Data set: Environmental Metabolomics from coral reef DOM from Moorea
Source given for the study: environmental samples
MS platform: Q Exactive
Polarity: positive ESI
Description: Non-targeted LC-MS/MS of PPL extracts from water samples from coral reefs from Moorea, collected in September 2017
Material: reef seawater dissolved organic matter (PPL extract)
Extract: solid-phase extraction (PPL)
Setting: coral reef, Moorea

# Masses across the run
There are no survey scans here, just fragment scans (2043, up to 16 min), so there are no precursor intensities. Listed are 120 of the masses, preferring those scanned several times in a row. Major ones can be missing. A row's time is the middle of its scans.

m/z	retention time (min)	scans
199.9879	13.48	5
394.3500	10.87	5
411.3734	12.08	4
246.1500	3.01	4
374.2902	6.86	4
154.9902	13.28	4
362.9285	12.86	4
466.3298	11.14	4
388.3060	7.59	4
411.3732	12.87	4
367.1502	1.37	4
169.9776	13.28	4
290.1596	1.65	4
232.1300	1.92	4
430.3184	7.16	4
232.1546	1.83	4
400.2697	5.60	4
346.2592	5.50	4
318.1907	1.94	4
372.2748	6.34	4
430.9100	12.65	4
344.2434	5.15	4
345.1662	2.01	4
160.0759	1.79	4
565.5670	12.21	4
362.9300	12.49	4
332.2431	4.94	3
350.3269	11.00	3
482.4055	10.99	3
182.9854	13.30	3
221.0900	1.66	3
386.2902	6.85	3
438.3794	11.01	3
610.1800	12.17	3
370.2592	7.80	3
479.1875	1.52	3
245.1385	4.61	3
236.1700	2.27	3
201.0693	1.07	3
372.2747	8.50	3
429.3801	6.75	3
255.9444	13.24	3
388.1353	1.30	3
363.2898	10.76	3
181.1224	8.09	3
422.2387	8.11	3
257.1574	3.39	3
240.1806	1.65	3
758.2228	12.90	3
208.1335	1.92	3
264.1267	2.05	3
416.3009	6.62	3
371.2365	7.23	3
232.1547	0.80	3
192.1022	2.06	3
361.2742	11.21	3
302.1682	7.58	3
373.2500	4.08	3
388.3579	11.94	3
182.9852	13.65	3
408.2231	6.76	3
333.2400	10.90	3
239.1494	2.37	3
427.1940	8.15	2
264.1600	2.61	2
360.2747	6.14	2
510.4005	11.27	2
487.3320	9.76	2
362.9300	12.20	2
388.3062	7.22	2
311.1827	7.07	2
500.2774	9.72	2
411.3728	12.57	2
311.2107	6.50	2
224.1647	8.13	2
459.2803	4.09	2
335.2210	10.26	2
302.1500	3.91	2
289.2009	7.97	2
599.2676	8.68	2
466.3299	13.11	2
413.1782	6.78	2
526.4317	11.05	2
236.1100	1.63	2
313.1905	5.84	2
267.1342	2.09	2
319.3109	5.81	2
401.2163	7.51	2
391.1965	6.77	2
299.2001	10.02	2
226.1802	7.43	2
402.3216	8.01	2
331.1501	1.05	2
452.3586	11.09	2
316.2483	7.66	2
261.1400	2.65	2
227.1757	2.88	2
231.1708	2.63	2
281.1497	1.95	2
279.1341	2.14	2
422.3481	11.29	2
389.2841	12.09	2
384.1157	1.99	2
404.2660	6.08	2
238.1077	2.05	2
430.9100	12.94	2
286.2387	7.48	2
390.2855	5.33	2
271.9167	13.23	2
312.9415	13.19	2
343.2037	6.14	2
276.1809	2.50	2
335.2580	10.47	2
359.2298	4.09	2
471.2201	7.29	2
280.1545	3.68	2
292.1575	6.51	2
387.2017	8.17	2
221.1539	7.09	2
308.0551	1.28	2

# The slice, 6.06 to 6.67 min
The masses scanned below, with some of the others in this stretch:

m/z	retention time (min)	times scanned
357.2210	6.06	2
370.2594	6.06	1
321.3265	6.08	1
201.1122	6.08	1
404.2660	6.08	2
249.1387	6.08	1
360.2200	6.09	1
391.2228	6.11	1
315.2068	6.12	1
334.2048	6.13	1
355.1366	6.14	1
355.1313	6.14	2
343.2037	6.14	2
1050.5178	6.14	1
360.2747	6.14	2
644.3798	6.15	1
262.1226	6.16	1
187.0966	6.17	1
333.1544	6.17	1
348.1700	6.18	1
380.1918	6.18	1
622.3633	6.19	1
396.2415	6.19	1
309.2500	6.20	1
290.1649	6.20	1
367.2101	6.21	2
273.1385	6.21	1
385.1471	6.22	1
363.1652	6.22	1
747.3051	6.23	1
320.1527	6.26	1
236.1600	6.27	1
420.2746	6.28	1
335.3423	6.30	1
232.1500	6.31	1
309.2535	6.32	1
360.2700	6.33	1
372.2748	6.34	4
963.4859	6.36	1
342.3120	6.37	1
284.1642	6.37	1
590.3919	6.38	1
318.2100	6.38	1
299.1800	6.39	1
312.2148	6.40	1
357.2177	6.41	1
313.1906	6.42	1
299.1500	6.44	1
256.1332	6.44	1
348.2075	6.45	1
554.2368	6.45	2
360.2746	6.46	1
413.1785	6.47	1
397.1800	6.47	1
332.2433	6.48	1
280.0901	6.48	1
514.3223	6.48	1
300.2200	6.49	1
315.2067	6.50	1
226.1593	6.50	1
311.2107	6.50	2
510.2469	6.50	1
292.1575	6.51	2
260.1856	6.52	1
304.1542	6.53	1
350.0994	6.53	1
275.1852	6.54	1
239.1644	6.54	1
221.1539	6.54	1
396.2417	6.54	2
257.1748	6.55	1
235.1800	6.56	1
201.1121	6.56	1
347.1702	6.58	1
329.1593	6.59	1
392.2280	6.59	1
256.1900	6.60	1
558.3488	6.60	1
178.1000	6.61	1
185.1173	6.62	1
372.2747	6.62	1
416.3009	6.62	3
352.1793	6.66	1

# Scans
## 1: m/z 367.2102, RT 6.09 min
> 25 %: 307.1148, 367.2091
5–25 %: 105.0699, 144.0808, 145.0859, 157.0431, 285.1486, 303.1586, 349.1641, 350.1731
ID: Ion formula C18H32NaO6+; adduct and structure open. This ion alone may not settle the call.

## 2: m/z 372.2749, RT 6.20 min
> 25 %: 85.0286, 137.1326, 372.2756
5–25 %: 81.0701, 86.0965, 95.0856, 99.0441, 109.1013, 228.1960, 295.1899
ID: [M+H]+ of CAR 13:1;O, C20H37NO5 (rule-based lipid annotation). The places of the oxygens and of any double bond are not determined.

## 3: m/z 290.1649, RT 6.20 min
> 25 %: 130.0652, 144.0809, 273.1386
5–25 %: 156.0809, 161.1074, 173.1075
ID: C19H20N3+; most likely C19H19N3 as [M+H]+. No structure assigned. Estimated probability 0.98. Class: Indoles and derivatives.

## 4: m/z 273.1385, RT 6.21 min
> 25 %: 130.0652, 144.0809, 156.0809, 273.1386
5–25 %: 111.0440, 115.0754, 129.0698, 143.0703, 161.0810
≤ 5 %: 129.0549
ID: Appears at about the same time as scan 3, and together they fit one molecule, C19H19N3, as [M+H]+ there and [M+H-NH3]+ here. That would make the ion C19H17N2+.
Candidates, with the chance of each: 0.12 2-[(1H-indol-3-yl)methyl]-1-methylisoquinolin-2-ium, Cc1c2ccccc2cc[n+]1Cc1c[nH]c2ccccc12 as [M]+; 0.06 N-(1H-indol-3-ylmethyl)naphthalen-2-amine, c1ccc2cc(NCc3c[nH]c4ccccc34)ccc2c1 as [M+H]+; 0.05 c1ccc2nc(CCc3c[nH]c4ccccc34)ccc2c1 as [M+H]+ (in silico); 0.77 not listed

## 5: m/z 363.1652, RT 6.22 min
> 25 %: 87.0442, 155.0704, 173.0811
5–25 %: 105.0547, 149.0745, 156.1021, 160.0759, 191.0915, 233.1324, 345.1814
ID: Tentatively CC(O)CC(=O)OC(C)CC(=O)OC(C)CC(=O)OC(C)CC(=O)O (C16H26O9, [M+H]+). Estimated probability 0.61. Class: Carboxylic acids and derivatives.
Candidates for C16H26O9 [M+H]+, with the chance of each: 0.61 CC(O)CC(=O)OC(C)CC(=O)OC(C)CC(=O)OC(C)CC(=O)O; 0.39 not listed

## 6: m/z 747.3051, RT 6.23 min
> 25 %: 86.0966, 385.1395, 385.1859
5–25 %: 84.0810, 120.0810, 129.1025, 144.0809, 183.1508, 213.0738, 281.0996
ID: Comes out with scan 5, and the two masses fit one molecule, C16H26O9, as [M+H]+ there and [2M+Na]+ here. Without that clue: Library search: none. No formula scored well. Small ions: 144.0809 C10H10N+, 129.1025 C6H13N2O+, 120.0810 C8H10N+, 86.0966 C5H12N+, 84.0810 C5H10N+. Often a marker: 120.0810 (phenylalanine immonium), 86.0966 (leucine or isoleucine immonium); isomers are possible.

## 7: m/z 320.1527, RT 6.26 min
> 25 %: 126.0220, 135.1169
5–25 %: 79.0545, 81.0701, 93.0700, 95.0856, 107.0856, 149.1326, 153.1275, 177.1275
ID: Ion formula C14H26NO5S+; adduct and structure open. Estimated probability 0.98.

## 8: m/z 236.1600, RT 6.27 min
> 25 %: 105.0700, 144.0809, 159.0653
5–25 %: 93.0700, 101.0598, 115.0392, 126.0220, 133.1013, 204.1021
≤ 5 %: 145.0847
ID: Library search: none. No formula scored well. Small ions: 101.0598 C5H9O2+.

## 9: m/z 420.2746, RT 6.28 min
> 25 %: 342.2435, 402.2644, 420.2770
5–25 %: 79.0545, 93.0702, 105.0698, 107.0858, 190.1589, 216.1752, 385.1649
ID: C24H38NO5+; most likely C24H37NO5 as [M+H]+. No structure assigned. Estimated probability 0.96.

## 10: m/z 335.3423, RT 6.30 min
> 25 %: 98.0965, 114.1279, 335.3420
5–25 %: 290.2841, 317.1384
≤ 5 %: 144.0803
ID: C22H43N2+; most likely C22H42N2 as [M+H]+. No structure assigned. Estimated probability 0.91.

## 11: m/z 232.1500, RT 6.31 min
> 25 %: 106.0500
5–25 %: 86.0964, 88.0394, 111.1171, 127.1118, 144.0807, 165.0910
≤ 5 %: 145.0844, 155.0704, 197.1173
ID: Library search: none. No formula scored well. Small ions: 111.1171 C8H15+.

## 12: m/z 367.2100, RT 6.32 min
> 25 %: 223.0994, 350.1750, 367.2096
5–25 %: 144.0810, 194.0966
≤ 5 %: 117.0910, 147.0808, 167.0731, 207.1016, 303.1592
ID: Ion formula C18H32NaO6+; adduct and structure open. This ion alone may not settle the call.

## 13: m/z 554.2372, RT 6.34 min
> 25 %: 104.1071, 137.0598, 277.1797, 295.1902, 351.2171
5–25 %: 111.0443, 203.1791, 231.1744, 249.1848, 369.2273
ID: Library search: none. Ranked ion formulas (unconfirmed): C23H41NO12P+, score 0.30; C30H36NO9+, score 0.10. Small ions: 111.0443 C6H7O2+, 104.1071 C5H14NO+. Often a marker: 104.1071 (choline); isomers are possible.

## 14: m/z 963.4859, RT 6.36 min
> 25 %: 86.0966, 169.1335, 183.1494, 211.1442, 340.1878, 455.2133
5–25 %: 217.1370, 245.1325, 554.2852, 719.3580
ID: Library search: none. No formula scored well. Small ions: 86.0966 C5H12N+. Often a marker: 86.0966 (leucine or isoleucine immonium); isomers are possible.

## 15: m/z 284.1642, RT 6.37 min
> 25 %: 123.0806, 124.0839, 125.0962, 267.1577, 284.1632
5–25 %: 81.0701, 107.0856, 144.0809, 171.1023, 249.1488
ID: C18H22NO2+; most likely C18H21NO2 as [M+H]+. No structure assigned. Estimated probability 0.81.

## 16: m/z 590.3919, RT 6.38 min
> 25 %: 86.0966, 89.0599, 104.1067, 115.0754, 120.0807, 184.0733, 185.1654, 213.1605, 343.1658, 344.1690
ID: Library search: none. No formula scored well. Small ions: 120.0807 C8H10N+, 115.0754 C6H11O2+, 104.1067 C5H14NO+, 89.0599 C4H9O2+, 86.0966 C5H12N+. Often a marker: 120.0807 (phenylalanine immonium), 104.1067 (choline), 89.0599 (polyethylene glycol unit); isomers are possible.

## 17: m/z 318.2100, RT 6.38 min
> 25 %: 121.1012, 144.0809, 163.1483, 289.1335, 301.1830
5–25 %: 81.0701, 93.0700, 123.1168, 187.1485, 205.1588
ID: Tentative composition C16H32NO3S+. Estimated probability 0.61.

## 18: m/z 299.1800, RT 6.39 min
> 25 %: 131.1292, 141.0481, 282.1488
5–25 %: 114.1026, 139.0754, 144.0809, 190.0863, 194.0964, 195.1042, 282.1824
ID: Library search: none. No formula scored well. Small ions: 131.1292 C5H15N4+, 114.1026 C5H12N3+.

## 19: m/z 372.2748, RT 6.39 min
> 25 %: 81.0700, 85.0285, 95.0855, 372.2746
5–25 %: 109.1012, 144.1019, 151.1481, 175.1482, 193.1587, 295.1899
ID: Fragments are those of a acylcarnitine. Mass fits CAR 13:1;O, C20H37NO5, as [M+H]+.

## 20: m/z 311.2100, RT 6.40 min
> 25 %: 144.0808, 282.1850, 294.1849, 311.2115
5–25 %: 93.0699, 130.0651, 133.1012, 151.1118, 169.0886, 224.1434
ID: Tentative composition C20H27N2O+. Estimated probability 0.75.

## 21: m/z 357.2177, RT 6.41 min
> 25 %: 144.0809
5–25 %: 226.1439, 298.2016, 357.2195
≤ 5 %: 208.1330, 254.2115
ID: C21H29N2O3+; most likely C21H28N2O3 as [M+H]+. No structure assigned. Estimated probability 0.83.

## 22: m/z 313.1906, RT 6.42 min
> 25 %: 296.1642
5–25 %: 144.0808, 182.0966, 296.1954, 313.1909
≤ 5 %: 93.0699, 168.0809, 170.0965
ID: Ion formula C19H25N2O2+; adduct and structure open. Estimated probability 1.00.

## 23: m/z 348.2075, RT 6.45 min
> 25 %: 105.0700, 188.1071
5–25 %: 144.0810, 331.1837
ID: C22H26N3O+; most likely C22H25N3O as [M+H]+. No structure assigned. Estimated probability 0.94.
Candidates for C22H25N3O [M+H]+, with the chance of each: 0.08 O=C1CCCN1Cc1ccccc1CNCCc1c[nH]c2ccccc12 (in silico); 0.04 2-(cyclopentylamino)-N-[2-(1H-indol-3-yl)ethyl]benzamide, O=C(NCCc1c[nH]c2ccccc12)c1ccccc1NC1CCCC1; 0.03 Indoramin, O=C(NC1CCN(CCc2c[nH]c3ccccc23)CC1)c1ccccc1; 0.85 not listed

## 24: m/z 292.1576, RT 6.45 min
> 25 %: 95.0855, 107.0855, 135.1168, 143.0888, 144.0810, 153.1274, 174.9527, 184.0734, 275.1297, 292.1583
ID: Formula only (level 4): C13H25NO4S, [M+H]+.

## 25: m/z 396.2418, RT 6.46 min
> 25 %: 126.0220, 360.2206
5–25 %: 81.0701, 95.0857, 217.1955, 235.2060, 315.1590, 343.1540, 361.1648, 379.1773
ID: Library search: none. Ranked ion formulas (unconfirmed): C18H38NO6S+, score 0.18. Neutral losses: 2 H2O to 360.2206. Small ions: 95.0857 C7H11+, 81.0701 C6H9+.

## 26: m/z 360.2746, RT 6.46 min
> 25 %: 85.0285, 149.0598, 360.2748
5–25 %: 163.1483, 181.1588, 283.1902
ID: [M+H]+ of CAR 12:0;O, C19H37NO5 (rule-based lipid annotation).

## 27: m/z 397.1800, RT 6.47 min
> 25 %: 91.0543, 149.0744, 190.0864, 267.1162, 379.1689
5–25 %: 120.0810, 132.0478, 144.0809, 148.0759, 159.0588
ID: C19H29N2O5S+; most likely C19H28N2O5S as [M+H]+. No structure assigned. Estimated probability 0.94.
Candidates for C19H28N2O5S [M+H]+, with the chance of each: 0.24 CC(C)(CO)C(O)C(=O)NCCC(=O)NCCSC(=O)Cc1ccccc1 (in silico); 0.76 not listed

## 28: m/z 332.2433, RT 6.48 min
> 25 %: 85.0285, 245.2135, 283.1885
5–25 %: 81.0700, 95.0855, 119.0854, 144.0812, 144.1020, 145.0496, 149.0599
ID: Fragments are those of a acylcarnitine. Mass fits CAR 10:0;O, C17H33NO5, as [M+H]+. Only the carbons, unsaturation and extra oxygens of the chain are known.

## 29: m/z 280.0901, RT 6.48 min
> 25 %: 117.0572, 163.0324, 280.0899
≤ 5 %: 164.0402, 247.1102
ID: C16H14N3S+; most likely C16H13N3S as [M+H]+. No structure assigned. Estimated probability 0.96. Class: Thioethers.

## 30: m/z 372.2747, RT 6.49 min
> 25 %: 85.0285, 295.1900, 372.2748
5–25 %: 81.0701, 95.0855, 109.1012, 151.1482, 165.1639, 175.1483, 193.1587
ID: [M+H]+ of CAR 13:1;O, C20H37NO5 (rule-based lipid annotation).

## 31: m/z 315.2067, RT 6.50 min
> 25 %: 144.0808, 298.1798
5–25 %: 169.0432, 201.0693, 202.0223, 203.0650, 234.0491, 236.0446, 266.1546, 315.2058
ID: Ion formula C19H27N2O2+; adduct and structure open. Estimated probability 0.98.
Candidates for C19H23NO2 [M+NH4]+, with the chance of each: 0.22 ibuprofen piconol, CC(C)Cc1ccc(C(C)C(=O)OCc2ccccn2)cc1; 0.78 not listed

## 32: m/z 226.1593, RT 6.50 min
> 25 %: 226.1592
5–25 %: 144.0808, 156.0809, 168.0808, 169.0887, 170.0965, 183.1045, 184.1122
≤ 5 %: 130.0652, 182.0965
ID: Ion formula C16H20N+; adduct and structure open. Estimated probability 0.98.

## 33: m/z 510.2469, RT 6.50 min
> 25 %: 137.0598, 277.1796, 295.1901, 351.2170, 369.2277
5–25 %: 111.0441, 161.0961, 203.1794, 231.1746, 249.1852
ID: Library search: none. Ranked ion formulas (unconfirmed): C22H41NO10P+, score 0.51; C29H36NO7+, score 0.32; C27H37NNaO7+, score 0.14. Neutral losses: C2H8NO4P to 369.2277. Small ions: 111.0441 C6H7O2+.

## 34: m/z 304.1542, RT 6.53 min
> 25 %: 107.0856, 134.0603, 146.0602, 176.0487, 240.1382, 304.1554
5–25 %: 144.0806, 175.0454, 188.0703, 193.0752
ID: C17H22NO4+; most likely C17H21NO4 as [M+H]+. No structure assigned. Estimated probability 0.88.

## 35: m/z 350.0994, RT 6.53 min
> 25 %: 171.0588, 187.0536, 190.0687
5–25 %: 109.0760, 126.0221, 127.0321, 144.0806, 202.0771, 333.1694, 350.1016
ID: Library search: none. Ranked ion formulas (unconfirmed): C16H20N3O2S2+, score 0.77. If right, neutral C16H19N3O2S2, [M+H]+. Small ions: 144.0806 C10H10N+, 109.0760 C6H9N2+.

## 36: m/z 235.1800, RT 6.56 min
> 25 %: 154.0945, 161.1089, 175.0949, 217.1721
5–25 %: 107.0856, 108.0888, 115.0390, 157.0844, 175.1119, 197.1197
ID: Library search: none. No formula scored well. Small ions: 107.0856 C8H11+.

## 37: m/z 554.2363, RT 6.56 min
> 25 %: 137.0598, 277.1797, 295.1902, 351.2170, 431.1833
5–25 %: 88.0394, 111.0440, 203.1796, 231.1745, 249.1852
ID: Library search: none. Ranked ion formulas (unconfirmed): C23H41NO12P+, score 0.73; C28H37NNaO9+, score 0.20. If right, neutral C23H40NO12P, [M+H]+. Small ions: 111.0440 C6H7O2+, 88.0394 C3H6NO2+.

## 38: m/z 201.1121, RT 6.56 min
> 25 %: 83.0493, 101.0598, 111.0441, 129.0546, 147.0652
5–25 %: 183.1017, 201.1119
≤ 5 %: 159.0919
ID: Ion formula C10H17O4+; adduct and structure open. Estimated probability 1.00.

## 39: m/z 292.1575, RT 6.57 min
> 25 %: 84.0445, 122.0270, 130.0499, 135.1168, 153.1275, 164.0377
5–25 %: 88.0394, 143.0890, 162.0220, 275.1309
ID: C13H26NO4S+; most likely C13H25NO4S as [M+H]+. No structure assigned. Estimated probability 0.96. Class: Carboxylic acids and derivatives.

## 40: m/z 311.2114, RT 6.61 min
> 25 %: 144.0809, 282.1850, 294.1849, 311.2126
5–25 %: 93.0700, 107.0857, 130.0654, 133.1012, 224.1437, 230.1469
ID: Tentative composition C20H27N2O+. Estimated probability 0.75.

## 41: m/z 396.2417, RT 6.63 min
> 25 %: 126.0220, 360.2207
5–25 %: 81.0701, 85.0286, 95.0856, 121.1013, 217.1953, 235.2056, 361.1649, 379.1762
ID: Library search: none. Ranked ion formulas (unconfirmed): C18H38NO6S+, score 0.49. Neutral losses: 2 H2O to 360.2207. Small ions: 121.1013 C9H13+, 95.0856 C7H11+, 85.0286 C4H5O2+, 81.0701 C6H9+.

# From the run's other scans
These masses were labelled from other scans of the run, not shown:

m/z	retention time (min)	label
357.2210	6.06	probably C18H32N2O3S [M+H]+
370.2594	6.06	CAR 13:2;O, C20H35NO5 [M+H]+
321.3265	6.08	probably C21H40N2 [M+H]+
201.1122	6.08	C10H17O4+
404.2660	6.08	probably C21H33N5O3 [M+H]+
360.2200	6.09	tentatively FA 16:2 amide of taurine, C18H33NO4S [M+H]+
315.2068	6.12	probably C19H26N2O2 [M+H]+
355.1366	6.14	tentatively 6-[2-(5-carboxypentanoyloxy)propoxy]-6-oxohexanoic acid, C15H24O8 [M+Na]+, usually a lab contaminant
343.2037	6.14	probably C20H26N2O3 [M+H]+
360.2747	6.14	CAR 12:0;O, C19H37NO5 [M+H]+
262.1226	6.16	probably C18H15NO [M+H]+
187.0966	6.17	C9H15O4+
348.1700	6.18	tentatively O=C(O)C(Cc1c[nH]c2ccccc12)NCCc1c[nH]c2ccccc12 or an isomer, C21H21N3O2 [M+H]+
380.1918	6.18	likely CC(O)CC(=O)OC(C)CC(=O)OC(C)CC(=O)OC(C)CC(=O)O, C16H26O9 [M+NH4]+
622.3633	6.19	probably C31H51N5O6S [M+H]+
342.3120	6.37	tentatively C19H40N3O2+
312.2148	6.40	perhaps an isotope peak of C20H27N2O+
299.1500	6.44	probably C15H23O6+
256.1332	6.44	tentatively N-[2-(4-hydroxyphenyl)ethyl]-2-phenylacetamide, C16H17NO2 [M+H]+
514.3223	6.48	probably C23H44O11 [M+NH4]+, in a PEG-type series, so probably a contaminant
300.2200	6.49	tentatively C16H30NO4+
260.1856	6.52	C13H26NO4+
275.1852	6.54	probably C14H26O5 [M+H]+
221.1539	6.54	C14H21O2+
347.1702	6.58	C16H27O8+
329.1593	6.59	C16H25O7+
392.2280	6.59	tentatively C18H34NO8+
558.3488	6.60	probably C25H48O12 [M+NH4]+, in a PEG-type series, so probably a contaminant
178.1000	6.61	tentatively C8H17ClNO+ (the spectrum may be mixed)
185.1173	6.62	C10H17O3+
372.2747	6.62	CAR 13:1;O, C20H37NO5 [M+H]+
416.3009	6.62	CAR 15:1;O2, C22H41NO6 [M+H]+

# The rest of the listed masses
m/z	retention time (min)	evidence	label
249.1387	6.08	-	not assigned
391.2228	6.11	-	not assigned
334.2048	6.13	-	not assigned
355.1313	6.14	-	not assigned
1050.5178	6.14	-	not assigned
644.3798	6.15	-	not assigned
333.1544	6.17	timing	probably [M+H]+ of the molecule that gives 355.1366 (C15H24O8), usually a lab contaminant
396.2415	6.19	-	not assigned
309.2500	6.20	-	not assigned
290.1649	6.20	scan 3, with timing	probably [M+NH4]+ of the molecule that gives 273.1385 (C19H16N2)
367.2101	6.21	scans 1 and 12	probably C18H32NaO6+
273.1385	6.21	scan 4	probably C19H16N2 [M+H]+
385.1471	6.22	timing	probably [M+Na]+ of the molecule that gives 380.1918 (C16H26O9)
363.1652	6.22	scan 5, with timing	probably [M+H]+ of the molecule that gives 380.1918 (C16H26O9)
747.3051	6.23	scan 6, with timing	probably [2M+Na]+ of the molecule that gives 380.1918 (C16H26O9)
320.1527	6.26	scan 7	C14H26NO5S+
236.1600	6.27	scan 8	not assigned
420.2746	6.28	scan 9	probably C24H37NO5 [M+H]+
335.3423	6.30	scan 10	probably C22H42N2 [M+H]+
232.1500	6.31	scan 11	not assigned
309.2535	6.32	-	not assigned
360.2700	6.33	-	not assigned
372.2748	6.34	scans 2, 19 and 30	CAR 13:1;O, C20H37NO5 [M+H]+
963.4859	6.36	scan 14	not assigned
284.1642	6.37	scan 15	probably C18H21NO2 [M+H]+
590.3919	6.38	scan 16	not assigned
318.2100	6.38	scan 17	tentatively C16H32NO3S+
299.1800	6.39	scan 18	not assigned
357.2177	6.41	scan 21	probably C21H28N2O3 [M+H]+
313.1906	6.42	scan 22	C19H25N2O2+
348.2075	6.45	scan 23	probably C22H25N3O [M+H]+
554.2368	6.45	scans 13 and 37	not assigned
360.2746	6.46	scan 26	CAR 12:0;O, C19H37NO5 [M+H]+
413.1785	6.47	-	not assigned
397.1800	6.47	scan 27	probably C19H28N2O5S [M+H]+
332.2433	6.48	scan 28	CAR 10:0;O, C17H33NO5 [M+H]+
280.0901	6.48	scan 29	probably C16H13N3S [M+H]+
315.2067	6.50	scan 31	C19H27N2O2+
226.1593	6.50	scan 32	C16H20N+
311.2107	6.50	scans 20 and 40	tentatively C20H27N2O+
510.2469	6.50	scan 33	not assigned
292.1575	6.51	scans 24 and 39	probably C13H25NO4S [M+H]+
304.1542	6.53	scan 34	probably C17H21NO4 [M+H]+
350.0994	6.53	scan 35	not assigned
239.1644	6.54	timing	probably [M+H-2H2O]+ of the molecule that gives 275.1852 (C14H26O5)
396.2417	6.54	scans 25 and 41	not assigned
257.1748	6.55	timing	probably [M+H-H2O]+ of the molecule that gives 275.1852 (C14H26O5)
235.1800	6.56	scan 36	not assigned
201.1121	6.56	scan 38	C10H17O4+
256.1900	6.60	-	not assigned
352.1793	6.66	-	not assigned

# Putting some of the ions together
- At 6.14 min, 2 masses probably come from one molecule, tentatively 6-[2-(5-carboxypentanoyloxy)propoxy]-6-oxohexanoic acid (C15H24O8), usually a lab contaminant: 355.1366 [M+Na]+ and 333.1544 [M+H]+.
- At 6.18 min, 4 masses probably come from one molecule, likely CC(O)CC(=O)OC(C)CC(=O)OC(C)CC(=O)OC(C)CC(=O)O (C16H26O9): 380.1918 [M+NH4]+, 363.1652 [M+H]+, 385.1471 [M+Na]+ and 747.3051 [2M+Na]+.
- At 6.21 min, 2 masses probably come from one molecule, C19H16N2: 273.1385 [M+H]+ and 290.1649 [M+NH4]+.
- At 6.54 min, 3 masses probably come from one molecule, C14H26O5: 275.1852 [M+H]+, 257.1748 [M+H-H2O]+ and 239.1644 [M+H-2H2O]+.